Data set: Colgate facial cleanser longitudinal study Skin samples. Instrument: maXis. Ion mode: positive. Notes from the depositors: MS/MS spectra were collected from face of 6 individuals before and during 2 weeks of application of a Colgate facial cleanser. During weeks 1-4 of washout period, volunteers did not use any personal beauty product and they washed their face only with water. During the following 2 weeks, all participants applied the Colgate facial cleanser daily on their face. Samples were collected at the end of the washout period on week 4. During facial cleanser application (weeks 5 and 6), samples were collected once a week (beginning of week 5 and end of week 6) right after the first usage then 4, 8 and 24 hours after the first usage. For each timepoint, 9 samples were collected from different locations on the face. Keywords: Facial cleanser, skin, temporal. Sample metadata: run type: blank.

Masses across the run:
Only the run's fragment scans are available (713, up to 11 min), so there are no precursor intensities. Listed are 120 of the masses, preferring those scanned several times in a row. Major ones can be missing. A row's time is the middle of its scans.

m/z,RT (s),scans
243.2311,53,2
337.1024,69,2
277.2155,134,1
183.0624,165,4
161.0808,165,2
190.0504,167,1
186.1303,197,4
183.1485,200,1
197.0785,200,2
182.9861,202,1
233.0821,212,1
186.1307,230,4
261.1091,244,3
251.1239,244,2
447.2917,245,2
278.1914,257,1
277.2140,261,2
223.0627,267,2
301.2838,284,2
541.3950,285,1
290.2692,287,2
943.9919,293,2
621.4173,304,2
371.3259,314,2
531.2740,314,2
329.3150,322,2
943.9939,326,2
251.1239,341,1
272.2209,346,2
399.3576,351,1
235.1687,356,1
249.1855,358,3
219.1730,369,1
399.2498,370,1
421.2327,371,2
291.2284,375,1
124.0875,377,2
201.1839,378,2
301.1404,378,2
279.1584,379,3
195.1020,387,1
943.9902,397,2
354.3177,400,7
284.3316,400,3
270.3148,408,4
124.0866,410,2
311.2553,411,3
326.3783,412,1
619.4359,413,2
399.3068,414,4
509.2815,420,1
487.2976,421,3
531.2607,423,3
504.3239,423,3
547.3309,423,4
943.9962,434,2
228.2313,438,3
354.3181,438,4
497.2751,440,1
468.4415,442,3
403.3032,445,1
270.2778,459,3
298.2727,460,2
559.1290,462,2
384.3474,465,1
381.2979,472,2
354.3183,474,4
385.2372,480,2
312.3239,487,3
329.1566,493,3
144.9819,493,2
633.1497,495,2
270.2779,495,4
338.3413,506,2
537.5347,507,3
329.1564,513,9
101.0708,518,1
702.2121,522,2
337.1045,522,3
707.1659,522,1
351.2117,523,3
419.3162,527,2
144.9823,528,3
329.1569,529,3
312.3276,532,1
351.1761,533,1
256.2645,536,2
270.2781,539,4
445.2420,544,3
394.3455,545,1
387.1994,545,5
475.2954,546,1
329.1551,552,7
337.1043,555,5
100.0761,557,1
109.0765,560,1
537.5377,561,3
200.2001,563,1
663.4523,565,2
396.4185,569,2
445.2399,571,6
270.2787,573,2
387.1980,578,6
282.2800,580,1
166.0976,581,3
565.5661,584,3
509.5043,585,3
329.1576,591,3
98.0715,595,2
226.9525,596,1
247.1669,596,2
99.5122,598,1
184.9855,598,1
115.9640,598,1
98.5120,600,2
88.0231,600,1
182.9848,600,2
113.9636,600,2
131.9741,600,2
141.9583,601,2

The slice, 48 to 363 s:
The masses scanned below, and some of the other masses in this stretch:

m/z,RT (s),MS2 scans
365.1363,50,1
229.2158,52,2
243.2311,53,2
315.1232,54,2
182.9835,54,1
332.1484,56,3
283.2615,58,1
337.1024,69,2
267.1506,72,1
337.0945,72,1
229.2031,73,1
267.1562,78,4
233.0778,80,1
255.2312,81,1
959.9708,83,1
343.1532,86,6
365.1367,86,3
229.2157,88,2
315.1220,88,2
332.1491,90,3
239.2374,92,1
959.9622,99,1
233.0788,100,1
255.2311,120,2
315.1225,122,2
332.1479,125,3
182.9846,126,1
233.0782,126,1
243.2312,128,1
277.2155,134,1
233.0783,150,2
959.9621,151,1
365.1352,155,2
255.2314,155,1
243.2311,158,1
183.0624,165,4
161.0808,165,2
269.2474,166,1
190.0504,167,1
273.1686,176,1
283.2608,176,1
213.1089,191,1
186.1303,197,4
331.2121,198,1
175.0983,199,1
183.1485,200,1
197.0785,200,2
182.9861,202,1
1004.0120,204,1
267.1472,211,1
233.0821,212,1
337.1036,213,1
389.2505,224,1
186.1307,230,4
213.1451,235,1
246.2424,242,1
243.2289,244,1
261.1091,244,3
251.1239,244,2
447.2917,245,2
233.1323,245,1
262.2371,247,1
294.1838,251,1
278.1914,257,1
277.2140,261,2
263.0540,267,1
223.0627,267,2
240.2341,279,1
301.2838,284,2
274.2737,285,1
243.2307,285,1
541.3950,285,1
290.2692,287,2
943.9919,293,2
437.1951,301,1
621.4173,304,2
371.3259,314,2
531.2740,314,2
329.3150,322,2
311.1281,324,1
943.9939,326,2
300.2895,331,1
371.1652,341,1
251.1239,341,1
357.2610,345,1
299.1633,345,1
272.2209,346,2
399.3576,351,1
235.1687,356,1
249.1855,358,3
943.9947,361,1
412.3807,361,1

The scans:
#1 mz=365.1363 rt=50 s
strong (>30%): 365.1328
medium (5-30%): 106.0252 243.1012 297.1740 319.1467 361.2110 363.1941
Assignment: Tentative composition C20H22NaO5+. This ion alone may not settle the call.

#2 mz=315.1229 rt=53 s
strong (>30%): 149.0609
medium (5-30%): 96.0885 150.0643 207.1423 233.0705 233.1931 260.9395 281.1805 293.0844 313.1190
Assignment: Ion formula C18H19O5+; adduct and structure open. This scan alone may not settle the call.

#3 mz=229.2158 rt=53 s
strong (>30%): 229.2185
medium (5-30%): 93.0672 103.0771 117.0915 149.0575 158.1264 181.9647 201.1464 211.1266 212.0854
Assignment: Fragments with one fitting formula: 117.0915 C6H13O2+.

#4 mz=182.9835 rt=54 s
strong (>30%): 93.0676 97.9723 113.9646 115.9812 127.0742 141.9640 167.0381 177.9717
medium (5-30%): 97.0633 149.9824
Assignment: Likely inorganic or metal-containing ion. This scan alone may not settle the call.

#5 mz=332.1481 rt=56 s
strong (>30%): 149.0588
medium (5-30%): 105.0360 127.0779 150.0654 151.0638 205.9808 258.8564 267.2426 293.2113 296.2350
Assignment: [M+NH4]+ of C18H18O5: Diethylene glycol dibenzoate, O=C(OCCOCCOC(=O)c1ccccc1)c1ccccc1. Class: Benzene and substituted derivatives. This scan alone may not settle the call.
Peaks: 149.0588 C9H9O2+
Possible structures for C18H18O5 [M+NH4]+ (probability): 0.91 Diethylene glycol dibenzoate, O=C(OCCOCCOC(=O)c1ccccc1)c1ccccc1 | 0.09 not listed

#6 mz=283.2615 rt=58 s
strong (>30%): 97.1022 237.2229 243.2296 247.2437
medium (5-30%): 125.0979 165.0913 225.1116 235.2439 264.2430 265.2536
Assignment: Tentative composition C18H35O2+.

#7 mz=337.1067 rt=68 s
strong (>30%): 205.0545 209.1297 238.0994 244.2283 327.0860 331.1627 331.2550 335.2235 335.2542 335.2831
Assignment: Tentative composition C18H18NaO5+. This ion alone may not settle the call.

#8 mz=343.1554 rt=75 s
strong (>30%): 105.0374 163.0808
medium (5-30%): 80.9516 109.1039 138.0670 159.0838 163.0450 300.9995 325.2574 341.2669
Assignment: Tentative composition C20H23O5+. This scan alone may not settle the call. Much of the strong signal is not assigned to this ion.

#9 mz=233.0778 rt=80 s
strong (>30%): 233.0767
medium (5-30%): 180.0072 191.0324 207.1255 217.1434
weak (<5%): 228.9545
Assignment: Tentative composition C11H14NaO4+.

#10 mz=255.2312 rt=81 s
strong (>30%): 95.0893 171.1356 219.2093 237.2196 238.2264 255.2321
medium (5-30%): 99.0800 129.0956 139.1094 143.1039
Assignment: Ion C16H31O2+, likely [M+H]+ of C16H30O2; structure open. Much of the strong signal is not assigned to this ion.

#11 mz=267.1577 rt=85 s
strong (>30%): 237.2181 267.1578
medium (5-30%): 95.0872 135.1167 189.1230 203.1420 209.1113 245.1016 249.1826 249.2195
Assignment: Tentative composition C15H23O4+. This scan alone may not settle the call.

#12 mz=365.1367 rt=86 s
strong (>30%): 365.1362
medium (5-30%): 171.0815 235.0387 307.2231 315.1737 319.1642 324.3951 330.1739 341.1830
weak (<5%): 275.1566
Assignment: Tentative composition C20H22NaO5+. This ion alone may not settle the call.

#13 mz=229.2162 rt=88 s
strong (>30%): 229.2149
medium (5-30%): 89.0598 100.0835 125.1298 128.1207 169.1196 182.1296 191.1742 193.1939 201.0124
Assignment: Tentative composition C14H29O2+.

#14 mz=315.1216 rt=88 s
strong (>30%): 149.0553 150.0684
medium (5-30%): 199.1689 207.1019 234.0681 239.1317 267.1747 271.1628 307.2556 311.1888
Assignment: Tentative composition C18H19O5+. This scan alone may not settle the call. Much of the strong signal is not assigned to this ion.

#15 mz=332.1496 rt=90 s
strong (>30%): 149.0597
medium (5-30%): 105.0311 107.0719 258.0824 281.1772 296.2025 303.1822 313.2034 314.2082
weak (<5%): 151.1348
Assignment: Tentative composition C18H22NO5+. This scan alone may not settle the call.
Peaks: 149.0597 C9H9O2+

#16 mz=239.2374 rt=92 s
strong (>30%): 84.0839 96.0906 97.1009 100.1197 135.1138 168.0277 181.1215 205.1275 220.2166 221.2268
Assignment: Tentative composition C16H31O+. This scan alone may not settle the call.

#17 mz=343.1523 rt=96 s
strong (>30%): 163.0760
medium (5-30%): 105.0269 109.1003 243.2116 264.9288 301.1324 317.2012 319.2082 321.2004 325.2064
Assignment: Tentatively Di(propylene glycol) dibenzoate, CC(COCC(C)OC(=O)c1ccccc1)OC(=O)c1ccccc1 (C20H22O5, [M+H]+). Much of the strong signal is not assigned to this ion.

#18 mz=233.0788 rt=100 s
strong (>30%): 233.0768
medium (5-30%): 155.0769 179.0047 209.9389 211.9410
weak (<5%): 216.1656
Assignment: Tentative composition C11H14NaO4+. This scan alone may not settle the call.

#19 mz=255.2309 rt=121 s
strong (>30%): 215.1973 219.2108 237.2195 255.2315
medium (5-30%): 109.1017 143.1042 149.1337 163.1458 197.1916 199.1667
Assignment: Ion C16H31O2+, likely [M+H]+ of C16H30O2; structure open. Much of the strong signal is not assigned to this ion.

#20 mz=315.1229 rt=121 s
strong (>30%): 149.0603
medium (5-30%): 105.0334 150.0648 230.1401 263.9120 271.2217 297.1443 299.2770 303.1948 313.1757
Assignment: Tentatively Diethylene glycol dibenzoate, O=C(OCCOCCOC(=O)c1ccccc1)c1ccccc1 (C18H18O5, [M+H]+).
Peaks: 149.0603 C9H9O2+ | 105.0334 C7H5O+
Possible structures for C18H18O5 [M+H]+ (probability): 0.51 Diethylene glycol dibenzoate, O=C(OCCOCCOC(=O)c1ccccc1)c1ccccc1 | 0.49 not listed

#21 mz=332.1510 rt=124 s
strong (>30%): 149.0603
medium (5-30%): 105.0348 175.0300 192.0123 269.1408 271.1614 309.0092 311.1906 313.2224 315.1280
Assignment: Tentative composition C18H22NO5+. This scan alone may not settle the call.

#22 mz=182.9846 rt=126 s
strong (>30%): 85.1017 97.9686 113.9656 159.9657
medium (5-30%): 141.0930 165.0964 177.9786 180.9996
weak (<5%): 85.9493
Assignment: Likely inorganic or metal-containing ion.

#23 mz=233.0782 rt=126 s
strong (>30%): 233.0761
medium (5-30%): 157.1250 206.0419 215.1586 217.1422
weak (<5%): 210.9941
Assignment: Tentative composition C11H14NaO4+. This scan alone may not settle the call.

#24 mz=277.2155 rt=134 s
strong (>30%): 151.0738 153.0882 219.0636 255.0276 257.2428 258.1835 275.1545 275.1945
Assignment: Ion formula C16H30NaO2+; adduct and structure open. This ion alone may not settle the call. Much of the strong signal is not assigned to this ion.

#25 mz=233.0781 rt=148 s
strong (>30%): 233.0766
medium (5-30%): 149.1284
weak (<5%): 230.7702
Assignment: Tentative composition C11H14NaO4+. This scan alone may not settle the call.

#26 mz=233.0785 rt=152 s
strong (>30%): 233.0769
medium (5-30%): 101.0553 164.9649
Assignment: Tentative composition C11H14NaO4+. This scan alone may not settle the call.

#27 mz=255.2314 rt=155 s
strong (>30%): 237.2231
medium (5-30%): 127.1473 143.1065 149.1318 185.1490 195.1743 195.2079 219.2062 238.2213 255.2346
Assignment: Ion C16H31O2+, likely [M+H]+ of C16H30O2; structure open.

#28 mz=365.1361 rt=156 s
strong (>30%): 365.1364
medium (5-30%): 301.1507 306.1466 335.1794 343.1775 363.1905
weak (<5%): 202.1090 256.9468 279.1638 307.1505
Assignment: Tentative composition C20H22NaO5+. This ion alone may not settle the call.

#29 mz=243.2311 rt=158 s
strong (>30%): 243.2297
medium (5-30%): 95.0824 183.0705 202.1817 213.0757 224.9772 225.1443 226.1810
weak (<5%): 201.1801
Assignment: Tentative composition C15H31O2+.

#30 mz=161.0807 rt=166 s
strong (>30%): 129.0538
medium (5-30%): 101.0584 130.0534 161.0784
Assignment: Ion C7H13O4+, likely [M+H]+ of C7H12O4; structure open.
Peaks: 129.0538 C6H9O3+ (CH4O lost) | 101.0584 C5H9O2+ (C2H4O2 lost)
Possible structures for C7H12O4 [M+H]+ (probability): 0.10 Dimethyl glutarate, COC(=O)CCCC(=O)OC | 0.05 dimethyl 2-methylbutanedioate, COC(=O)CC(C)C(=O)OC | 0.05 Methyl hexanedioate, COC(=O)CCCCC(=O)O | 0.80 not listed

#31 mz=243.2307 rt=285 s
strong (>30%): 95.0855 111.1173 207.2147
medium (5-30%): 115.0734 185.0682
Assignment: Ion formula C15H31O2+; adduct and structure open.
Peaks: 111.1173 C8H15+ | 95.0855 C7H11+

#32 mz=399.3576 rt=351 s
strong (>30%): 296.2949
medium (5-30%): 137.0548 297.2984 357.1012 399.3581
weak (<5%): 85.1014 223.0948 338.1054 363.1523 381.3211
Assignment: Ion C23H47N2O3+, likely [M+H]+ of C23H46N2O3; structure open. Class: Carboxylic acids and derivatives.
Peaks: 399.3581 precursor | 296.2949 C19H38NO+ | 85.1014 C6H13+
Possible structures for C23H46N2O3 [M+H]+ (probability): 0.45 pendecamaine, CCCCCCCCCCCCCCCC(=O)NCCC[N+](C)(C)CC(=O)[O-] | 0.55 not listed

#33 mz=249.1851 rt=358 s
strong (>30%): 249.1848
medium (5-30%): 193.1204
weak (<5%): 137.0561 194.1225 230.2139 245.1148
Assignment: Ion C16H25O2+, likely [M+H]+ of C16H24O2; structure open.
Peaks: 249.1848 precursor | 193.1204 C12H17O2+ (C4H8 lost)

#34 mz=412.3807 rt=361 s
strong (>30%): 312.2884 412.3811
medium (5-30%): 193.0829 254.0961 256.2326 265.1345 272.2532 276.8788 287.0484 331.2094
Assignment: Ion formula C25H50NO3+; adduct and structure open. This scan alone may not settle the call.

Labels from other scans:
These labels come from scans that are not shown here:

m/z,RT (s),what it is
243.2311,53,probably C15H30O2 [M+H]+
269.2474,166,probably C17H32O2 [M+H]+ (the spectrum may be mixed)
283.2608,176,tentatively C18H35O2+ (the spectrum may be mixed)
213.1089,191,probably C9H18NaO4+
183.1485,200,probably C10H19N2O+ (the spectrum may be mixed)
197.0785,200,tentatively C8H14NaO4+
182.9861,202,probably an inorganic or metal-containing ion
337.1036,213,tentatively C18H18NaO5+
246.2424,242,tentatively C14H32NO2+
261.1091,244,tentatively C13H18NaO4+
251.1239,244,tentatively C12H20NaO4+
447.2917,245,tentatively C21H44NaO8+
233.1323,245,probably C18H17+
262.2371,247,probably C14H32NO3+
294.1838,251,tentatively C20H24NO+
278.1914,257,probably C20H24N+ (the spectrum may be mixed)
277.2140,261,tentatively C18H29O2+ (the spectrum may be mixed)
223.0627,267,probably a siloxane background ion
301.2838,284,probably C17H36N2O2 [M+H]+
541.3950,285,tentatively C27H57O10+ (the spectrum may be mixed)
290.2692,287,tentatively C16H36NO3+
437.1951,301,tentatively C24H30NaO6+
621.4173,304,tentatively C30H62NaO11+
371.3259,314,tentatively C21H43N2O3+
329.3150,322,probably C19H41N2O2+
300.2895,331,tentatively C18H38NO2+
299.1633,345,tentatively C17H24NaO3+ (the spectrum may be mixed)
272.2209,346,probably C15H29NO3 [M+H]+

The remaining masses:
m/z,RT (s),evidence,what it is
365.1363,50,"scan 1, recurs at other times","tentatively C20H22NaO5+ (perhaps background, or a peak's tail)"
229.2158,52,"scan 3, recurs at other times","no label (perhaps background, or a peak's tail)"
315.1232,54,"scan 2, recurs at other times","probably C18H19O5+ (perhaps background, or a peak's tail)"
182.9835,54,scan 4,probably an inorganic or metal-containing ion
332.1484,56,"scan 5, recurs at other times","likely Diethylene glycol dibenzoate, C18H18O5 [M+NH4]+, usually a lab contaminant (perhaps background, or a peak's tail)"
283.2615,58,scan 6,tentatively C18H35O2+
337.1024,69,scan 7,tentatively C18H18NaO5+
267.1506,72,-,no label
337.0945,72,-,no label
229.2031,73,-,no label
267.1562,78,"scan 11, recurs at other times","tentatively C15H23O4+ (perhaps background, or a peak's tail)"
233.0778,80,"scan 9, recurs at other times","tentatively C11H14NaO4+ (perhaps background, or a peak's tail)"
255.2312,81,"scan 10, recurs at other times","probably C16H30O2 [M+H]+ (the spectrum may be mixed) (perhaps background, or a peak's tail)"
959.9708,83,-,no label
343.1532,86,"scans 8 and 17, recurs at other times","tentatively Di(propylene glycol) dibenzoate, C20H22O5 [M+H]+ (the spectrum may be mixed), usually a lab contaminant (perhaps background, or a peak's tail)"
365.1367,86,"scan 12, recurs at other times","tentatively C20H22NaO5+ (perhaps background, or a peak's tail)"
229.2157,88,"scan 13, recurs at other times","tentatively C14H29O2+ (perhaps background, or a peak's tail)"
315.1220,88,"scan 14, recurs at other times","tentatively C18H19O5+ (the spectrum may be mixed) (perhaps background, or a peak's tail)"
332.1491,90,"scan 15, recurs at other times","tentatively C18H22NO5+ (perhaps background, or a peak's tail)"
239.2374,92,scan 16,tentatively C16H31O+
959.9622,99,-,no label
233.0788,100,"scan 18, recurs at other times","tentatively C11H14NaO4+ (perhaps background, or a peak's tail)"
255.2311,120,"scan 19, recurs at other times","probably C16H30O2 [M+H]+ (the spectrum may be mixed) (perhaps background, or a peak's tail)"
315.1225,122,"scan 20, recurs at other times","tentatively Diethylene glycol dibenzoate, C18H18O5 [M+H]+, usually a lab contaminant (perhaps background, or a peak's tail)"
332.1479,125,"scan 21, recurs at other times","tentatively C18H22NO5+ (perhaps background, or a peak's tail)"
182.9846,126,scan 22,probably an inorganic or metal-containing ion
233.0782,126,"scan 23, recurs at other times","tentatively C11H14NaO4+ (perhaps background, or a peak's tail)"
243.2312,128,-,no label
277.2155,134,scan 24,probably C16H30NaO2+ (the spectrum may be mixed)
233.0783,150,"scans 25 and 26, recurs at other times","tentatively C11H14NaO4+ (perhaps background, or a peak's tail)"
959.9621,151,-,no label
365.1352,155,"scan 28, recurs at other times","tentatively C20H22NaO5+ (perhaps background, or a peak's tail)"
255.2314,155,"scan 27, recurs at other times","probably C16H30O2 [M+H]+ (perhaps background, or a peak's tail)"
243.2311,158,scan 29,tentatively C15H31O2+
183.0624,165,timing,probably [M+Na]+ of the molecule that gives 161.0808 (C7H12O4)
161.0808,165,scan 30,probably C7H12O4 [M+H]+
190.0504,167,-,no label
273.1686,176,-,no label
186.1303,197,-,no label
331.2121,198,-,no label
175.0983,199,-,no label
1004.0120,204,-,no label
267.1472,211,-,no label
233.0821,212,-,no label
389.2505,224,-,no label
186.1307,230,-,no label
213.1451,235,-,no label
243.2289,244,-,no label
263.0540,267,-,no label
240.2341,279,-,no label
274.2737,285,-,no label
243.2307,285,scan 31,C15H31O2+
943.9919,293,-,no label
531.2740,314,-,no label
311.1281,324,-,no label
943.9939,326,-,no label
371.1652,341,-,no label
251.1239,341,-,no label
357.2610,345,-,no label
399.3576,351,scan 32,probably C23H46N2O3 [M+H]+
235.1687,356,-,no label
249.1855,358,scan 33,probably C16H24O2 [M+H]+
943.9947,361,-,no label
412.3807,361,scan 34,probably C25H50NO3+

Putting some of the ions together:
- At 165 s, 2 masses probably come from one molecule, C7H12O4: 161.0808 [M+H]+ and 183.0624 [M+Na]+.